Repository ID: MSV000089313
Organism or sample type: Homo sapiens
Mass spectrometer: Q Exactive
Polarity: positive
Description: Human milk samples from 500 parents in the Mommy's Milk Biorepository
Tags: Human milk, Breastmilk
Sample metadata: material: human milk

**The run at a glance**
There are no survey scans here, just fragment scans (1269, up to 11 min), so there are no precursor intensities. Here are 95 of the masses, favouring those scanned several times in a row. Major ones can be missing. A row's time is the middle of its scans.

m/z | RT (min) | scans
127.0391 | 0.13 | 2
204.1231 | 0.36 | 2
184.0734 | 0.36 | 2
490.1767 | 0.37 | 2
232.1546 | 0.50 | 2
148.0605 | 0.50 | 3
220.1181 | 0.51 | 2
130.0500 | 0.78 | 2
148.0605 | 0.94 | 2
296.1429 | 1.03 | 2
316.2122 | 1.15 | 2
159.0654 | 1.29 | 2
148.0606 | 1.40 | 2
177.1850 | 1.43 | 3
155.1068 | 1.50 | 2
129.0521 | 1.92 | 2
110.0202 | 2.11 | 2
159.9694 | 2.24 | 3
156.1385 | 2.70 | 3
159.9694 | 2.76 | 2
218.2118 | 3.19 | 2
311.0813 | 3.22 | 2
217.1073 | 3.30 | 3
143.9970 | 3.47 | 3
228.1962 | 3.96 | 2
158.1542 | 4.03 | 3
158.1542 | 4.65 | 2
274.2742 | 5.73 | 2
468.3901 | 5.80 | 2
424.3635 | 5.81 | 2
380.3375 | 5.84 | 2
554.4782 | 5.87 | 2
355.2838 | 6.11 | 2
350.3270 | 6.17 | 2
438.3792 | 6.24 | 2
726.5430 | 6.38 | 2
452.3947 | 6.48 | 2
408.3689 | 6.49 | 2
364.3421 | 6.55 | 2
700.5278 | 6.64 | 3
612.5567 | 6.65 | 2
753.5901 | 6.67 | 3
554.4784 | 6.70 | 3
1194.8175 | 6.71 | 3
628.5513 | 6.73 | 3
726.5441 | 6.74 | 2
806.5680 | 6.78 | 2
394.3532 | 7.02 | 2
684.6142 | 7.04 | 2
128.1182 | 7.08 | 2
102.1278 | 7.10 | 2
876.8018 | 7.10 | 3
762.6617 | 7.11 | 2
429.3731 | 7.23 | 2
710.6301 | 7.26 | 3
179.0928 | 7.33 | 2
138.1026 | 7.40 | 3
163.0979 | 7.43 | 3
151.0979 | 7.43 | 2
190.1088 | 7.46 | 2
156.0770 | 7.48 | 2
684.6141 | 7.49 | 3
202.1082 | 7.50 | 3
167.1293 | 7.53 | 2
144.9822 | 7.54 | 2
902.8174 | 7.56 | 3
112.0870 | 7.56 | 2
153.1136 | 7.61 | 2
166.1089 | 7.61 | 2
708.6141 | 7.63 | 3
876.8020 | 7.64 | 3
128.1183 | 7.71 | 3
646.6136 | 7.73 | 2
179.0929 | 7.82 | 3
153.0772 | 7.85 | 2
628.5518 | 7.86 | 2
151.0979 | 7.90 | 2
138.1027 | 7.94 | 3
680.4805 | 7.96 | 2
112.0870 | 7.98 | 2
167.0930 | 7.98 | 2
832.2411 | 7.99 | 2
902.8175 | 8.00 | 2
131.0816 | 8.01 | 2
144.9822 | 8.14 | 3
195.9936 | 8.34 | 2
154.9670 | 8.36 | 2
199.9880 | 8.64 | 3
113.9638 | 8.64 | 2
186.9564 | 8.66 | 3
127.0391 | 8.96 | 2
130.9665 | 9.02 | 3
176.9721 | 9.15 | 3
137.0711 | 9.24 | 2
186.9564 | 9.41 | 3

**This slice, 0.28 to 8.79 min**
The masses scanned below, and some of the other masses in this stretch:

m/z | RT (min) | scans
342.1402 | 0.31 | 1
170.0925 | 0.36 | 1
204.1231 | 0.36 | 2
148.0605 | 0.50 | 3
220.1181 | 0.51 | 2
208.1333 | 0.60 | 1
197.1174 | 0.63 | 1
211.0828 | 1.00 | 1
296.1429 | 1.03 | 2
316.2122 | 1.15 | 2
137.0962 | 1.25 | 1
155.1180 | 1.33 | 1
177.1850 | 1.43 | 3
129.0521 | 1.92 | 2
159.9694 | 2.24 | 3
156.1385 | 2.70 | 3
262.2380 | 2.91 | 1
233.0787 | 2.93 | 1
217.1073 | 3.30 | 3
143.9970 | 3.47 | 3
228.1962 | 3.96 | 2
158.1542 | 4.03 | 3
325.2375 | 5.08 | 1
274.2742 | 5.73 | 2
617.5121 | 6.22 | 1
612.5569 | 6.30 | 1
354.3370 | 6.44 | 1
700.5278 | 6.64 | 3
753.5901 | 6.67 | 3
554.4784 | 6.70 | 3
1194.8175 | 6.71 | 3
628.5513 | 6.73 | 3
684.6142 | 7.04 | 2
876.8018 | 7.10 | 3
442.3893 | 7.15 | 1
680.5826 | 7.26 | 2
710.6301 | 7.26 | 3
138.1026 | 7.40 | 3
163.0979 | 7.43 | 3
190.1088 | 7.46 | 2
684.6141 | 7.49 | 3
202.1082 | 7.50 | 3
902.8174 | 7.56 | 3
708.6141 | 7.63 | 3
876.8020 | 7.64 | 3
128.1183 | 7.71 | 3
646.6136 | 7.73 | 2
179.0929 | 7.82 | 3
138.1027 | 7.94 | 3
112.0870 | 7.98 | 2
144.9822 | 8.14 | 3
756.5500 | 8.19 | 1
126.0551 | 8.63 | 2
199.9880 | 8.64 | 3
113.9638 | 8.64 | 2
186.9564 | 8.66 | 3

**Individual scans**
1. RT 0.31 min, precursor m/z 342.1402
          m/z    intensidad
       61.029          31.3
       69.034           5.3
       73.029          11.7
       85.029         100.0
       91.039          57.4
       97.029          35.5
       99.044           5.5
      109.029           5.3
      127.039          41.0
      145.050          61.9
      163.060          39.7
Likely formula C12H20O10 ([M+NH4]+, ion C12H24NO10+).
Structure candidates for C12H20O10 [M+NH4]+, most likely first:
- bis-fructose 2',1:2,1'-dianhydride, OCC1OC2(COC3(CO2)OC(CO)C(O)C3O)C(O)C1O 11%
- OCC1OC(O)C(O)C(O)C1OC1OC2COC(C2O)C1O 10%
- OCC1OC2OCC3(OCC(O)C(O)C3O)OC2C(O)C1O 10%
- OCC1OC2OC3C(OC(CO)C(O)C3O)OC2C(O)C1O 10%
- OCC1OC2OCC3(OC(CO)C(O)C3O)OC2C(O)C1O 9%
- not listed 50%

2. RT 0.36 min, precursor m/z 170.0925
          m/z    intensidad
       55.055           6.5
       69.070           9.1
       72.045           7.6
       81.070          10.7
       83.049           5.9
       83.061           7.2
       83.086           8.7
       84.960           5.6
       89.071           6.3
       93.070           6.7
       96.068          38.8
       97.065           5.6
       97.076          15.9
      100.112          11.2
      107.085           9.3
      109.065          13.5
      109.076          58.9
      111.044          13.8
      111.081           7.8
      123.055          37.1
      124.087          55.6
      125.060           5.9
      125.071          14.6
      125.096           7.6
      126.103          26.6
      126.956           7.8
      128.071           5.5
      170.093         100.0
Likely formula C7H11N3O2 ([M+H]+, ion C7H12N3O2+).
Structure candidates for C7H11N3O2 [M+H]+, most likely first:
- 3-methylhistidine, Cn1cncc1CC(N)C(=O)O 49%
- 1-Methyl-L-histidine, Cn1cnc(CC(N)C(=O)O)c1 8%
- not listed 43%

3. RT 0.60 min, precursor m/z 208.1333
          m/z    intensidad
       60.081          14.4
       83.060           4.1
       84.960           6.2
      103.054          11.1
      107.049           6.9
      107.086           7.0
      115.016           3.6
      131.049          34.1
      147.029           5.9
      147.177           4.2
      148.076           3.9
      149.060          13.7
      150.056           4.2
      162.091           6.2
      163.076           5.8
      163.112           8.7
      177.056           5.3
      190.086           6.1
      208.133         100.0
The ion is C12H18NO2+.
Structure candidates for C12H17NO2 [M+H]+, most likely first:
- Phenylalanine betaine, C[N+](C)(C)C(Cc1ccccc1)C(=O)[O-] 19%
- not listed 81%

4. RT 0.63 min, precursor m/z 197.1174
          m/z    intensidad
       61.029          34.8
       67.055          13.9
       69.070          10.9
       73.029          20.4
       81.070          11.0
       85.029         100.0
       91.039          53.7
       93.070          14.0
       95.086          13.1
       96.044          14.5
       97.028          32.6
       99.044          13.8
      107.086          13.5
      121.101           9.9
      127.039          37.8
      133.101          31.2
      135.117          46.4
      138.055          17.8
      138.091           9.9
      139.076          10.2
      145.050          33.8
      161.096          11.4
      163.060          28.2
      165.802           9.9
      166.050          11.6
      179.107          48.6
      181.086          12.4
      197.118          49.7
The ion is best explained as C11H17O3+.

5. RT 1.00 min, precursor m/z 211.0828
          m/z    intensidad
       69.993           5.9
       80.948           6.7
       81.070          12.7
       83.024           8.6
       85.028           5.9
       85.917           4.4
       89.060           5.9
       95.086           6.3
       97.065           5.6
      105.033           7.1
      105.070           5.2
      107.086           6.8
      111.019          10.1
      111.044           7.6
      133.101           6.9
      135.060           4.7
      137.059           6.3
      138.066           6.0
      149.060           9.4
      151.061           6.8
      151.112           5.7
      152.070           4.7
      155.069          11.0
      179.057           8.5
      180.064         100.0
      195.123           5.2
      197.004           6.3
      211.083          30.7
Likely formula C8H10N4O3 ([M+H]+, ion C8H11N4O3+).

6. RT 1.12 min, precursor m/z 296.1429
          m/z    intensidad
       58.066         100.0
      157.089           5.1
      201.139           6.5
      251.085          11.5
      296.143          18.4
[M+H]+, C14H21N3O2S, CNS(=O)(=O)Cc1ccc2[nH]cc(CCN(C)C)c2c1, sumatriptan [level 2]. Class: Organoheterocyclic compounds > Indoles and derivatives.

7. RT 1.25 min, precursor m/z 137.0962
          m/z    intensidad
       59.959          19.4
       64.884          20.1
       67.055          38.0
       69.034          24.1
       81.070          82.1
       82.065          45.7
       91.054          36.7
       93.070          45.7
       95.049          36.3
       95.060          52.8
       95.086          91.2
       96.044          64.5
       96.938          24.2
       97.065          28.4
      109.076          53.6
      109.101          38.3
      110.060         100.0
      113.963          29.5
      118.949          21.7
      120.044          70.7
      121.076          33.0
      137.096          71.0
Losses from the precursor: CO to 109.101, C2H2O to 95.086, C3H6 to 95.049, C2H6O to 91.054. Likely formula C9H12O ([M+H]+, ion C9H13O+).

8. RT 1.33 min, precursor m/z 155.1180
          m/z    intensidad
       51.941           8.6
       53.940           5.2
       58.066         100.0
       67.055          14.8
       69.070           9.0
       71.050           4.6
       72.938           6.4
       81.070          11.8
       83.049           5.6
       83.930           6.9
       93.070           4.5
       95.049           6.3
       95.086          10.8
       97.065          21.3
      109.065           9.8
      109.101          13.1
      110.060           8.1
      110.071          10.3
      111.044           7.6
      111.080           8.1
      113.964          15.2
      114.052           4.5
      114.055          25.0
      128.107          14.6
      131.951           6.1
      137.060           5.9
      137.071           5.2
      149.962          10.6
The ion is C8H15N2O+.

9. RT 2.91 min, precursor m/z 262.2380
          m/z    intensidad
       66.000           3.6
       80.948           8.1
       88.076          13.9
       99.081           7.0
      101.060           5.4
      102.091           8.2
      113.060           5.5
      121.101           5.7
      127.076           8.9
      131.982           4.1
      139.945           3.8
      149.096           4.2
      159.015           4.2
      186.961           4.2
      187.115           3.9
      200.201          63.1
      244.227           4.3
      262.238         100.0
The ion is C14H32NO3+.

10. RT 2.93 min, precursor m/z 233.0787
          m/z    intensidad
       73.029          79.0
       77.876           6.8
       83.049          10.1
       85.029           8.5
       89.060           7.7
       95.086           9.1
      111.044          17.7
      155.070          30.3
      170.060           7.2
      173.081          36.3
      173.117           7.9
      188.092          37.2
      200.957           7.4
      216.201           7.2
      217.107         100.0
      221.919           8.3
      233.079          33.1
The ion is C11H14NaO4+. Class: Benzene and substituted derivatives. Another ion of the same compound would help confirm this.

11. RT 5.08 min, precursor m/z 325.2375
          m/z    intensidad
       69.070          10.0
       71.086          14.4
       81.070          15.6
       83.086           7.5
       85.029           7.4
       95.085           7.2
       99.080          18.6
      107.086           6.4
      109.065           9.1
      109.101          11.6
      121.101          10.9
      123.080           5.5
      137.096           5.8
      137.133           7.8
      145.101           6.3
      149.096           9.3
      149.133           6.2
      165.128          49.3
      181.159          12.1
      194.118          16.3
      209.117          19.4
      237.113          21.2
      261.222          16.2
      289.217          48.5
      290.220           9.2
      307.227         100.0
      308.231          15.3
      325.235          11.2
Likely formula C19H32O4 ([M+H]+, ion C19H33O4+).

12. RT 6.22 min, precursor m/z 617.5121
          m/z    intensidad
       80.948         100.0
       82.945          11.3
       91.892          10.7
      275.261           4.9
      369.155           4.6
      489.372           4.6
The ion is C37H70NaO5+. Another ion of the same compound would help confirm this. Some main peaks are unassigned, so the spectrum may be mixed.

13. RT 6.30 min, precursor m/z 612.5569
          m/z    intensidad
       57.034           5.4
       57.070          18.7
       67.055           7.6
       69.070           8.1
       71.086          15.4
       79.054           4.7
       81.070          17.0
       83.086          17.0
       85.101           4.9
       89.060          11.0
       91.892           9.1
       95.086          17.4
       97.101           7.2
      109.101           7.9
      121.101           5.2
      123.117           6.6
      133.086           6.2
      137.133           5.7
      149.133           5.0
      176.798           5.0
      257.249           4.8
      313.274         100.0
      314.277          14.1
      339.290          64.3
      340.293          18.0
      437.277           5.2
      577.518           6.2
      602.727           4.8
[M+NH4]+ of DG 16:0_18:1, C37H70O5 (rule-based lipid annotation).

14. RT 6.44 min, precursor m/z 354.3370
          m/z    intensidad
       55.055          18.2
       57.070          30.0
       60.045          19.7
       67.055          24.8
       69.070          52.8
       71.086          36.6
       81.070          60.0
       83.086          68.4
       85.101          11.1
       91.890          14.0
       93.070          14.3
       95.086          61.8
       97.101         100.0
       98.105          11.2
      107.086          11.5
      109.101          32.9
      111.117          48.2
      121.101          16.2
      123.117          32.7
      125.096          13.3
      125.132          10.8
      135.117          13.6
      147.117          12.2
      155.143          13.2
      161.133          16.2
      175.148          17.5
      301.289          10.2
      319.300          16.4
The ion is C22H44NO2+.

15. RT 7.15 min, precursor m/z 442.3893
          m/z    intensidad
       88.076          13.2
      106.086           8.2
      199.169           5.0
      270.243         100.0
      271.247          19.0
The ion is C26H52NO4+. Class: Fatty Acyls.

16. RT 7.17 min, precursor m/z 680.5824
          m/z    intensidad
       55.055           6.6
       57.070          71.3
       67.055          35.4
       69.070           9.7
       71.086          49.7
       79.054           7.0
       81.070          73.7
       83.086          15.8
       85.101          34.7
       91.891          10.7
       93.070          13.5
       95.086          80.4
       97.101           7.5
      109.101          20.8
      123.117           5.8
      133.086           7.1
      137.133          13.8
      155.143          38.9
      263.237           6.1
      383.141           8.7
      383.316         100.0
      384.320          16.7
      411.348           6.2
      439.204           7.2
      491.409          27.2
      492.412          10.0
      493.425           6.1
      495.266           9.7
triacylglycerol; TG 38:2; C41H74O6; [M+NH4]+.

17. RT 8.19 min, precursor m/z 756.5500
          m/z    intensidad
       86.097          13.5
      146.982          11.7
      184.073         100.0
Low-mass fragments fit 86.097 C5H12N+. Ranked ion formulas (unconfirmed): C40H80NNaO8P+, score 0.33. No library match.

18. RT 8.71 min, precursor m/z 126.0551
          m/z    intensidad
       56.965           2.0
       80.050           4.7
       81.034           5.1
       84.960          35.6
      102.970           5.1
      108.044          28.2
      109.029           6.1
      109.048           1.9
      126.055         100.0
Losses from the precursor: NH3 to 109.029, H2O to 108.044, CH3NO to 81.034, CH2O2 to 80.050. Likely formula C6H7NO2 ([M+H]+, ion C6H8NO2+). Class: Phenols.
Structure candidates for C6H7NO2 [M+H]+, most likely first:
- 4-aminobenzene-1,3-diol, Nc1ccc(O)cc1O 7%
- 4-Aminocatechol, Nc1ccc(O)c(O)c1 7%
- 3-aminobenzene-1,2-diol, Nc1cccc(O)c1O 7%
- 2-aminobenzene-1,3-diol, Nc1c(O)cccc1O 5%
- aminohydroquinone, Nc1cc(O)ccc1O 4%
- not listed 70%

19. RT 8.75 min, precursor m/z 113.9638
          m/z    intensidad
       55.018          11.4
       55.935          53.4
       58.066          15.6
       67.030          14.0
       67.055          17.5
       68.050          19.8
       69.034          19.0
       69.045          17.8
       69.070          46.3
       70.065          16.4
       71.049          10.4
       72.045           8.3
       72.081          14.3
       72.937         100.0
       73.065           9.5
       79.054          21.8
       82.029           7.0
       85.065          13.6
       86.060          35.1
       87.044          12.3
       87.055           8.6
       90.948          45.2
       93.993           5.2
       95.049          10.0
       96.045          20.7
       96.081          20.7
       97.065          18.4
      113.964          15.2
Likely iron adduct ion: FeC2H4NO+. This scan alone may not settle the call.

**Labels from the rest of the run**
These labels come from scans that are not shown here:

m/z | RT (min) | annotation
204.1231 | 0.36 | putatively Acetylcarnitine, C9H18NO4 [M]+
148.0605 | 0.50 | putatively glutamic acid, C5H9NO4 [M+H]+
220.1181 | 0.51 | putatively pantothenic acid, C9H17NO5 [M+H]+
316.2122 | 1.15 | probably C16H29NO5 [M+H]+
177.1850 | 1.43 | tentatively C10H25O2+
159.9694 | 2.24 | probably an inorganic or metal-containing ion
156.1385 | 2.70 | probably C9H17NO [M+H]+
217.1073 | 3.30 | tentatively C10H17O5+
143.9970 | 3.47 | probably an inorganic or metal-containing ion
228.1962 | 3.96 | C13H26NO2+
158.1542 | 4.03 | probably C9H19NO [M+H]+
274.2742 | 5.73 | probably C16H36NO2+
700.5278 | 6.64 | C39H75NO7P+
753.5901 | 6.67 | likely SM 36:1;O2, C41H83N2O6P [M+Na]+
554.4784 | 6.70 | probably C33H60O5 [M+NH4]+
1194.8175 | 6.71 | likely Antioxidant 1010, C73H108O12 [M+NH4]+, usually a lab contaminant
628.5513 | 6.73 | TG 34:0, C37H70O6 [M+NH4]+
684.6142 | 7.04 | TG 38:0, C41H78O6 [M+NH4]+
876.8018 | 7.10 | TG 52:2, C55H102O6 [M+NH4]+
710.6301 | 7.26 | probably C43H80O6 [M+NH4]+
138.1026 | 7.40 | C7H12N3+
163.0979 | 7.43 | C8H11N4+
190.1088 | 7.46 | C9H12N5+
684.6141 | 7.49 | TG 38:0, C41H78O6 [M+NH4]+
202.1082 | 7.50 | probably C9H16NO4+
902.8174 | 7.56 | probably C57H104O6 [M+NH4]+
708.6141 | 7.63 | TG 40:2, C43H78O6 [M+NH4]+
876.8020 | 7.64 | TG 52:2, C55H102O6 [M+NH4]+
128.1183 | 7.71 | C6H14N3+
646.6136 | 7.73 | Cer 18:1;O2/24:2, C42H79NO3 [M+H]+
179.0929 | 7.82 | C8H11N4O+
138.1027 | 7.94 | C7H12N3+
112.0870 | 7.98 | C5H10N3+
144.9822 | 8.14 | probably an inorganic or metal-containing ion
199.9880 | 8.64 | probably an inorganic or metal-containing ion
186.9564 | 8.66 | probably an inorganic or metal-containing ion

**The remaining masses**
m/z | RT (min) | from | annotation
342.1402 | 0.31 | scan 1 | probably C12H20O10 [M+NH4]+
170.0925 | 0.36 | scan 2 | probably C7H11N3O2 [M+H]+
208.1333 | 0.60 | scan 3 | C12H18NO2+
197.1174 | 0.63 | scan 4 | C11H17O3+
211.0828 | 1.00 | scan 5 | probably C8H10N4O3 [M+H]+
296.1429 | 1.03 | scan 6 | putatively sumatriptan, C14H21N3O2S [M+H]+
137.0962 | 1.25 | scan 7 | probably C9H12O [M+H]+
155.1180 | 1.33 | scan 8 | C8H15N2O+
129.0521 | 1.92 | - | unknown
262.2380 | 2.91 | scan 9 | C14H32NO3+
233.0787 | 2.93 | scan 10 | probably C11H14NaO4+
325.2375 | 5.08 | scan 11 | probably C19H32O4 [M+H]+
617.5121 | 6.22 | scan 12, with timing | probably [M+Na]+ of the molecule that gives 612.5569 (DG 16:0_18:1)
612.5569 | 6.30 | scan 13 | DG 16:0_18:1, C37H70O5 [M+NH4]+
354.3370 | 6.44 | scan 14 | C22H44NO2+
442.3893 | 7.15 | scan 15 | C26H52NO4+
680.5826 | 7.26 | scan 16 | TG 38:2, C41H74O6 [M+NH4]+
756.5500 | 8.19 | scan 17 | unknown
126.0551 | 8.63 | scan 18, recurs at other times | probably C6H7NO2 [M+H]+ (perhaps background, or a peak's tail)
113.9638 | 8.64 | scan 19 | probably an iron adduct ion

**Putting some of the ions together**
- At 6.30 min, 2 masses probably come from one molecule, DG 16:0_18:1 (C37H70O5): 612.5569 [M+NH4]+ and 617.5121 [M+Na]+.